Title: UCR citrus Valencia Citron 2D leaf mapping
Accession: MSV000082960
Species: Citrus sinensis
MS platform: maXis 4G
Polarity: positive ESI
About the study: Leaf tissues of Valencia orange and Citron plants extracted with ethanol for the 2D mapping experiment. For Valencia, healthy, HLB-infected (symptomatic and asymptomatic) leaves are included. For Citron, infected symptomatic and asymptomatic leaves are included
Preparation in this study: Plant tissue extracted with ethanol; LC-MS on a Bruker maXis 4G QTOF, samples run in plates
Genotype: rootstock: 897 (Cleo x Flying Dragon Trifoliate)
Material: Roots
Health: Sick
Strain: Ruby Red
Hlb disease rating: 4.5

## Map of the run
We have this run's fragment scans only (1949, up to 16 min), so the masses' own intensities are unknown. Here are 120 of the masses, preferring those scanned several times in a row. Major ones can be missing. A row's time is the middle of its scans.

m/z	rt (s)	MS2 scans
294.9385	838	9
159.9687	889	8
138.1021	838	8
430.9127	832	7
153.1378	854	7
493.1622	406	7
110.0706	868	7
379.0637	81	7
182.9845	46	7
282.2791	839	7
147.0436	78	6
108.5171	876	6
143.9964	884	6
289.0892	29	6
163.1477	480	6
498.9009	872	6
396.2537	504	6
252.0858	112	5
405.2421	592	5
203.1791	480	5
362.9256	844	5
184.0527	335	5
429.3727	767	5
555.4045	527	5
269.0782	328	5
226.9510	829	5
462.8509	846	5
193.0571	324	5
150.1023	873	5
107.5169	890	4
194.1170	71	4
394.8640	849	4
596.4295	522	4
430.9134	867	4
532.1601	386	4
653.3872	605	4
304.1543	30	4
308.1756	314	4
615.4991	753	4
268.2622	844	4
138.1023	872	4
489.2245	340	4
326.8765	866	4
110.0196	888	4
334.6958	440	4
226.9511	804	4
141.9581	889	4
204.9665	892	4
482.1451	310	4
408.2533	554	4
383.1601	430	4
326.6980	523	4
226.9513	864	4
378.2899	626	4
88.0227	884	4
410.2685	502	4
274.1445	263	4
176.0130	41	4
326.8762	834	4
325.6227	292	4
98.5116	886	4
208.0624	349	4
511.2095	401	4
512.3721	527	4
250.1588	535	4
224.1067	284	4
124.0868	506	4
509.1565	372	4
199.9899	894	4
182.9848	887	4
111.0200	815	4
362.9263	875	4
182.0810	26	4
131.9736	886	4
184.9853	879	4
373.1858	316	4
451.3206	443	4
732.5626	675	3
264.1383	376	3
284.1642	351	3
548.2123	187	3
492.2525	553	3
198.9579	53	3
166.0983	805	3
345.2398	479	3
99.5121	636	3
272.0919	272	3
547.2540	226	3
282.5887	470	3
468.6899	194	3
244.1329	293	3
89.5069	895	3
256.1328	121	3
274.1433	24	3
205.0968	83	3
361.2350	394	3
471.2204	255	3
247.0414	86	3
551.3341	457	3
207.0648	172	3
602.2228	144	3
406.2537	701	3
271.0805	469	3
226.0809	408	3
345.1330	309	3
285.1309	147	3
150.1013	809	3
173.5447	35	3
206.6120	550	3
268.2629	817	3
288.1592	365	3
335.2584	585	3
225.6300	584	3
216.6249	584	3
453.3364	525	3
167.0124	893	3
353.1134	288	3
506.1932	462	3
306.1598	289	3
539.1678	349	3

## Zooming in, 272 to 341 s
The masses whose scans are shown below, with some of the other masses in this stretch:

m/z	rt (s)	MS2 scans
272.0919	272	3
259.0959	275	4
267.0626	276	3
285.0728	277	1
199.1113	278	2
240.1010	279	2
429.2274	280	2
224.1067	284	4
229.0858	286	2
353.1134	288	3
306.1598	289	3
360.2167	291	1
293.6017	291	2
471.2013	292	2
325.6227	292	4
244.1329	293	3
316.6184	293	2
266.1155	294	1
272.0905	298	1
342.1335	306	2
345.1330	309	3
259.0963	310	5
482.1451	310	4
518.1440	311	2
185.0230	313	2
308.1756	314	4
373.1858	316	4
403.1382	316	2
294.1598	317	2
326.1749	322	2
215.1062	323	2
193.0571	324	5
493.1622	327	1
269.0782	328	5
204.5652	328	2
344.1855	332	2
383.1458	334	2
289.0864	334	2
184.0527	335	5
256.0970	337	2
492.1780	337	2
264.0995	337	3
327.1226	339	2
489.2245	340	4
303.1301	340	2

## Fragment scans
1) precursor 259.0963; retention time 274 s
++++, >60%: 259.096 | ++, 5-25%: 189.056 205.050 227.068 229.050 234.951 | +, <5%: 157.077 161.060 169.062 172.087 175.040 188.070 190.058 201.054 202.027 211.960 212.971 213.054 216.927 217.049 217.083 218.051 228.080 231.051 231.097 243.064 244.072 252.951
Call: Ion C15H15O4+, likely [M+H]+ of C15H14O4; structure open. Confidence 0.88.
Chance of each structure for C15H14O4 [M+H]+:
  5-Methoxyseselin, COc1cc2c(c3oc(=O)ccc13)C=CC(C)(C)O2 (0.10)
  4-methoxy-8,8-dimethylpyrano[2,3-f]chromen-2-one, COc1cc(=O)oc2c3c(ccc12)OC(C)(C)C=C3 (0.05)
  Alloxanthoxyletin, COc1cc2oc(=O)ccc2c2c1C=CC(C)(C)O2 (0.04)
  something else (0.81)
Peaks:
  259.096: C15H15O4+ precursor
  243.064: C14H11O4+ loss of CH4
  229.050: C13H9O4+ loss of C2H6
  227.068: C14H11O3+ loss of CH4O
  217.049: C12H9O4+ loss of C3H6
  213.054: C13H9O3+ loss of C2H6O
  205.050: C11H9O4+ loss of C4H6
  201.054: C12H9O3+ loss of C3H6O
  189.056: C11H9O3+ loss of C4H6O
  175.040: C10H7O3+ loss of C5H8O
  161.060: C10H9O2+ loss of C5H6O2

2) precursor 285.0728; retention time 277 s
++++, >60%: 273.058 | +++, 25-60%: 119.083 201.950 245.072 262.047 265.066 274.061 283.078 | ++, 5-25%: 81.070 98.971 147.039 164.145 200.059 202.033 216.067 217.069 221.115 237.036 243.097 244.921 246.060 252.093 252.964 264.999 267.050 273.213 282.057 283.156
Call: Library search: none. No confident formula. Losses from the precursor: HF to 265.066. Low-mass fragments fit 81.070 C6H9+.

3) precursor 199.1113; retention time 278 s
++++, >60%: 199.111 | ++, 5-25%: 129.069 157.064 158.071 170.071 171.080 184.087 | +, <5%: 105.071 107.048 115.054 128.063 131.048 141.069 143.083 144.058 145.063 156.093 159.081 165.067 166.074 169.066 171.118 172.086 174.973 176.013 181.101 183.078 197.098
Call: The ion is C14H15O+. Confidence 1.00.
Peaks:
  199.111: C14H15O+ precursor
  181.101: C14H13+ loss of H2O
  171.118: C13H15+ loss of CO
  171.080: C12H11O+ loss of C2H4
  169.066: C12H9O+ loss of C2H6
  159.081: C11H11O+ loss of C3H4
  157.064: C11H9O+ loss of C3H6
  145.063: C10H9O+ loss of C4H6
  141.069: C11H9+ loss of C3H6O
  131.048: C9H7O+ loss of C5H8
  129.069: C10H9+ loss of C4H6O
  115.054: C9H7+ loss of C5H8O
  107.048: C7H7O+ loss of C7H8
  105.071: C8H9+ loss of C6H6O

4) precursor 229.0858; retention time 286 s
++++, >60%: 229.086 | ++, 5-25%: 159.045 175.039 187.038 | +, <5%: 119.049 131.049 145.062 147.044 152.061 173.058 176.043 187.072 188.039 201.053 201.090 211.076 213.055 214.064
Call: The ion is C14H13O3+. Confidence 1.00.
Peaks:
  229.086: C14H13O3+ precursor
  213.055: C13H9O3+ loss of CH4
  211.076: C14H11O2+ loss of H2O
  201.090: C13H13O2+ loss of CO
  201.053: C12H9O3+ loss of C2H4
  187.038: C11H7O3+ loss of C3H6
  175.039: C10H7O3+ loss of C4H6
  159.045: C10H7O2+ loss of C4H6O
  147.044: C9H7O2+ loss of C5H6O
  131.049: C9H7O+ loss of C5H6O2
  119.049: C8H7O+

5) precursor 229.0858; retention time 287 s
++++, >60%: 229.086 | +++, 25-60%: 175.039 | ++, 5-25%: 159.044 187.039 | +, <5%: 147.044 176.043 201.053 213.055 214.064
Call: The ion is C14H13O3+. Confidence 1.00.
Peaks:
  229.086: C14H13O3+ precursor
  213.055: C13H9O3+ loss of CH4
  201.053: C12H9O3+ loss of C2H4
  187.039: C11H7O3+ loss of C3H6
  175.039: C10H7O3+ loss of C4H6
  159.044: C10H7O2+ loss of C4H6O
  147.044: C9H7O2+ loss of C5H6O

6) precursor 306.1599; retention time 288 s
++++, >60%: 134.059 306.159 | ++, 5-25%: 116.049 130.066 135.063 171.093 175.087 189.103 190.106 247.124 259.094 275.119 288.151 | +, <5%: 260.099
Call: Ion C19H20N3O+, likely [M+H]+ of C19H19N3O; structure open. Confidence 0.96.
Peaks:
  306.159: C19H20N3O+ precursor
  288.151: C19H18N3+ loss of H2O
  275.119: C18H15N2O+ loss of CH5N
  247.124: C17H15N2+ loss of C2H5NO
  189.103: C11H13N2O+
  175.087: C10H11N2O+
  134.059: C8H8NO+
  130.066: C9H8N+
  116.049: C8H6N+

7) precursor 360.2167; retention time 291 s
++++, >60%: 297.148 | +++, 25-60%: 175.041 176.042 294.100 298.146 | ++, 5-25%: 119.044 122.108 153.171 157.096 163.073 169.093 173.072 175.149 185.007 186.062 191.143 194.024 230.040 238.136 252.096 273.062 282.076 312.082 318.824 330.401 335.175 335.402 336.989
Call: Ion formula probably C21H30NO4+. Much of the strong signal is not assigned to this ion.

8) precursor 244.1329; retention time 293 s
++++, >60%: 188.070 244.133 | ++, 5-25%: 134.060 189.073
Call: Ion C15H18NO2+, likely [M+H]+ of C15H17NO2; structure open. Confidence 0.99.
Chance of each structure for C15H17NO2 [M+H]+:
  Cn1c(=O)c2c(c3ccccc31)OC(C)(C)CC2 (0.20)
  something else (0.80)
Peaks:
  244.133: C15H18NO2+ precursor
  188.070: C11H10NO2+ loss of C4H8
  134.060: C8H8NO+

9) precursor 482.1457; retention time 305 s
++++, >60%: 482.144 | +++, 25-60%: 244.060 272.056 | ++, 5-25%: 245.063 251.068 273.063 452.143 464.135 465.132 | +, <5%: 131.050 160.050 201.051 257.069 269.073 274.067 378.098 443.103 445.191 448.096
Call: Ion C25H24NO9+, likely [M+H]+ of C25H23NO9; structure open. Confidence 0.92.
Peaks:
  482.144: C25H24NO9+ precursor
  464.135: C25H22NO8+ loss of H2O
  378.098: C21H16NO6+
  272.056: C14H10NO5+
  251.068: C16H11O3+
  244.060: C13H10NO4+
  131.050: C9H7O+

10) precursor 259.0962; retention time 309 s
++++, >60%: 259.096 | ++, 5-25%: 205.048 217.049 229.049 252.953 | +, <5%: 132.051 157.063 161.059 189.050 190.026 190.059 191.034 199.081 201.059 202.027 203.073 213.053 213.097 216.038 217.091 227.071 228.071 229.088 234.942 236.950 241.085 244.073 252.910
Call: The ion is C15H15O4+. Confidence 1.00.
Peaks:
  259.096: C15H15O4+ precursor
  241.085: C15H13O3+ loss of H2O
  229.049: C13H9O4+ loss of C2H6
  227.071: C14H11O3+ loss of CH4O
  217.049: C12H9O4+ loss of C3H6
  213.053: C13H9O3+ loss of C2H6O
  205.048: C11H9O4+ loss of C4H6
  191.034: C10H7O4+ loss of C5H8
  161.059: C10H9O2+ loss of C5H6O2

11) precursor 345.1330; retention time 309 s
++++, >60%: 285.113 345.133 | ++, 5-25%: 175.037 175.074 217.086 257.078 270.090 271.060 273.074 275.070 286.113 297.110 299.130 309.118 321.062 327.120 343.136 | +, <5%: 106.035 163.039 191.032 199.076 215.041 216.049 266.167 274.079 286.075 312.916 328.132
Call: Ion formula probably C19H21O6+. Confidence 0.87.
Peaks:
  345.133: C19H21O6+ precursor
  327.120: C19H19O5+ loss of H2O
  299.130: C18H19O4+ loss of CH2O2
  297.110: C18H17O4+ loss of CH4O2
  285.113: C17H17O4+ loss of C2H4O2
  275.070: C18H11O3+
  273.074: C15H13O5+ loss of C4H8O
  271.060: C15H11O5+ loss of C4H10O
  217.086: C13H13O3+
  199.076: C13H11O2+
  191.032: C10H7O4+
  175.074: C11H11O2+
  175.037: C10H7O3+
  163.039: C9H7O3+

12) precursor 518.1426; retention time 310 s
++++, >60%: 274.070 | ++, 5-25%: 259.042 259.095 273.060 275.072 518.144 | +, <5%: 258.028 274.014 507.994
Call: Ion C28H24NO9+, likely [M+H]+ of C28H23NO9; structure open. Confidence 0.93.
Chance of each structure for C28H23NO9 [M+H]+:
  COc1cc(O)c2c(=O)c3ccc(O)c(OC4c5c(ccc6ccc(=O)oc56)OC(C)(C)C4O)c3[nH]c2c1 (0.25)
  Cn1c2cc(O)cc(O)c2c(=O)c2ccc(O)c(OC3c4c(ccc5ccc(=O)oc45)OC(C)(C)C3O)c21 (in silico) (0.03)
  something else (0.72)
Peaks:
  518.144: C28H24NO9+ precursor
  274.070: C14H12NO5+
  273.060: C11H13O8+
  259.095: C15H15O4+

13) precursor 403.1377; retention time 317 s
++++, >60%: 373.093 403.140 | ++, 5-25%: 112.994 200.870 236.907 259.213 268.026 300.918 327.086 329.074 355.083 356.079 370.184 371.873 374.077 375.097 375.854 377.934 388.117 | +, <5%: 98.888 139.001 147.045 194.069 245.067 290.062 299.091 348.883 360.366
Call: Ion C21H23O8+, likely [M+H]+ of C21H22O8; structure open. Confidence 0.93.
Chance of each structure for C21H22O8 [M+H]+:
  Hexamethylquercetagetin, COc1ccc(-c2oc3cc(OC)c(OC)c(OC)c3c(=O)c2OC)cc1OC (0.07)
  COc1ccc(OC)c(-c2cc(=O)c3c(OC)c(OC)c(OC)c(OC)c3o2)c1 (0.04)
  something else (0.89)
Peaks:
  403.140: C21H23O8+ precursor
  373.093: C19H17O8+ loss of C2H6
  355.083: C19H15O7+
  327.086: C18H15O6+ loss of C3H8O2
  299.091: C17H15O5+
  245.067: C10H13O7+
  147.045: C9H7O2+

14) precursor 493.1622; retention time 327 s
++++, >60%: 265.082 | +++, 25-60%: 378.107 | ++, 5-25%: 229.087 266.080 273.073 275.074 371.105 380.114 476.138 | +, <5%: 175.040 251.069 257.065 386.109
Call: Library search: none. Ranked ion formulas (unconfirmed): C23H29N2O8S+ 0.16. Losses from the precursor: NH3 to 476.138.

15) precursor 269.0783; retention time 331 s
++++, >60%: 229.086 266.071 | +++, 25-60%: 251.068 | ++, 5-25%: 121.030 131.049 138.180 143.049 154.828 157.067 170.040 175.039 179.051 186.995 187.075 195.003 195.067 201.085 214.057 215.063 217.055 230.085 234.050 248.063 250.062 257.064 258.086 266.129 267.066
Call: The ion is C14H14NaO4+. This scan alone may not settle the call.

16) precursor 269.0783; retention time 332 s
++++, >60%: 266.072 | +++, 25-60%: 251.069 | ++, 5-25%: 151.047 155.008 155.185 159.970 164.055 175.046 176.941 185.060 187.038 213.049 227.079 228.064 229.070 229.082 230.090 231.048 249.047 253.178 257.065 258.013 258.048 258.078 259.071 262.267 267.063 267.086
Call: The ion is C14H14NaO4+. This scan alone may not settle the call. Much of the strong signal is not assigned to this ion.

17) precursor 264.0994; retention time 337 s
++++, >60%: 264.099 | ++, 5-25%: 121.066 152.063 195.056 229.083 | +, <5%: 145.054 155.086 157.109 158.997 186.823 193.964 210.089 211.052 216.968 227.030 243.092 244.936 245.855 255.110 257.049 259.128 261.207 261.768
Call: Ion formula probably C15H15NNaO2+. Another ion of the same compound would help confirm this.

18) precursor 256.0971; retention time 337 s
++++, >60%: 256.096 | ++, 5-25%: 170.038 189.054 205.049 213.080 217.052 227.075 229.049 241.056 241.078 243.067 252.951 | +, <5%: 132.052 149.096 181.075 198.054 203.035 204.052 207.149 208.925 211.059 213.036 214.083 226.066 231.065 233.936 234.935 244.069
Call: Ion formula probably C15H14NO3+.

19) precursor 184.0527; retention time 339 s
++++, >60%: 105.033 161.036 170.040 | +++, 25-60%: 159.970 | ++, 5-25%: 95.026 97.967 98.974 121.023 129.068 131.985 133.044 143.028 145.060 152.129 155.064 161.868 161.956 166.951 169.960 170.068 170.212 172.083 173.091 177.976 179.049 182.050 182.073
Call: Ion formula probably C9H11ClNO+.

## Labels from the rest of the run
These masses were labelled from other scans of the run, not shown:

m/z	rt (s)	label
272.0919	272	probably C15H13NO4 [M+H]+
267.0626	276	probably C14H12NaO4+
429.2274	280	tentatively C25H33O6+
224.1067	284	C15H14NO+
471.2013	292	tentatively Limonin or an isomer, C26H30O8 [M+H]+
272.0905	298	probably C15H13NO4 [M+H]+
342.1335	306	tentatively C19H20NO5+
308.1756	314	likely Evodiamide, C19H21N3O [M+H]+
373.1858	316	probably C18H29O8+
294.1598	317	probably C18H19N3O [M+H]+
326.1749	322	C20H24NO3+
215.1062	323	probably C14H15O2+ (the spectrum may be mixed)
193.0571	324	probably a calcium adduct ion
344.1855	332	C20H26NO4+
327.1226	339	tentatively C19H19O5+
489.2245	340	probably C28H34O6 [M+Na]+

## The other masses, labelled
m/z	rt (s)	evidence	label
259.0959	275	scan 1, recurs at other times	probably C15H14O4 [M+H]+ (perhaps background, or a peak's tail)
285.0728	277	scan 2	unlabelled
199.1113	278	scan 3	C14H15O+
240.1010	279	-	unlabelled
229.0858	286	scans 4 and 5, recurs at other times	C14H13O3+ (perhaps background, or a peak's tail)
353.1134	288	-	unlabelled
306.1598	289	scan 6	probably C19H19N3O [M+H]+
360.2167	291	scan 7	tentatively C21H30NO4+ (the spectrum may be mixed)
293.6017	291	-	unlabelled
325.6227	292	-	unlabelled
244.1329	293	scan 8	probably C15H17NO2 [M+H]+
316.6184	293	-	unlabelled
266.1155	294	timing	probably [M+Na]+ of the molecule that gives 244.1329 (C15H17NO2)
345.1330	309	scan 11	tentatively C19H21O6+
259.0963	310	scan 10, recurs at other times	C15H15O4+ (perhaps background, or a peak's tail)
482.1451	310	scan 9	probably C25H23NO9 [M+H]+
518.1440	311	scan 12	probably C28H23NO9 [M+H]+
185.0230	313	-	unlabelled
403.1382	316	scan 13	probably C21H22O8 [M+H]+
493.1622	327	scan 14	unlabelled
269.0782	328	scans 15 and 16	probably C14H14NaO4+
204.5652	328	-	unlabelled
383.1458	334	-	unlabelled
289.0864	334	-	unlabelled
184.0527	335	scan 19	tentatively C9H11ClNO+
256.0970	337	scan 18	tentatively C15H14NO3+
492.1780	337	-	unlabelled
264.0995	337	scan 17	tentatively C15H15NNaO2+
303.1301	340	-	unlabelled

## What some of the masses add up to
- At 293 s, 2 masses probably come from one molecule, C15H17NO2: 244.1329 [M+H]+ and 266.1155 [M+Na]+.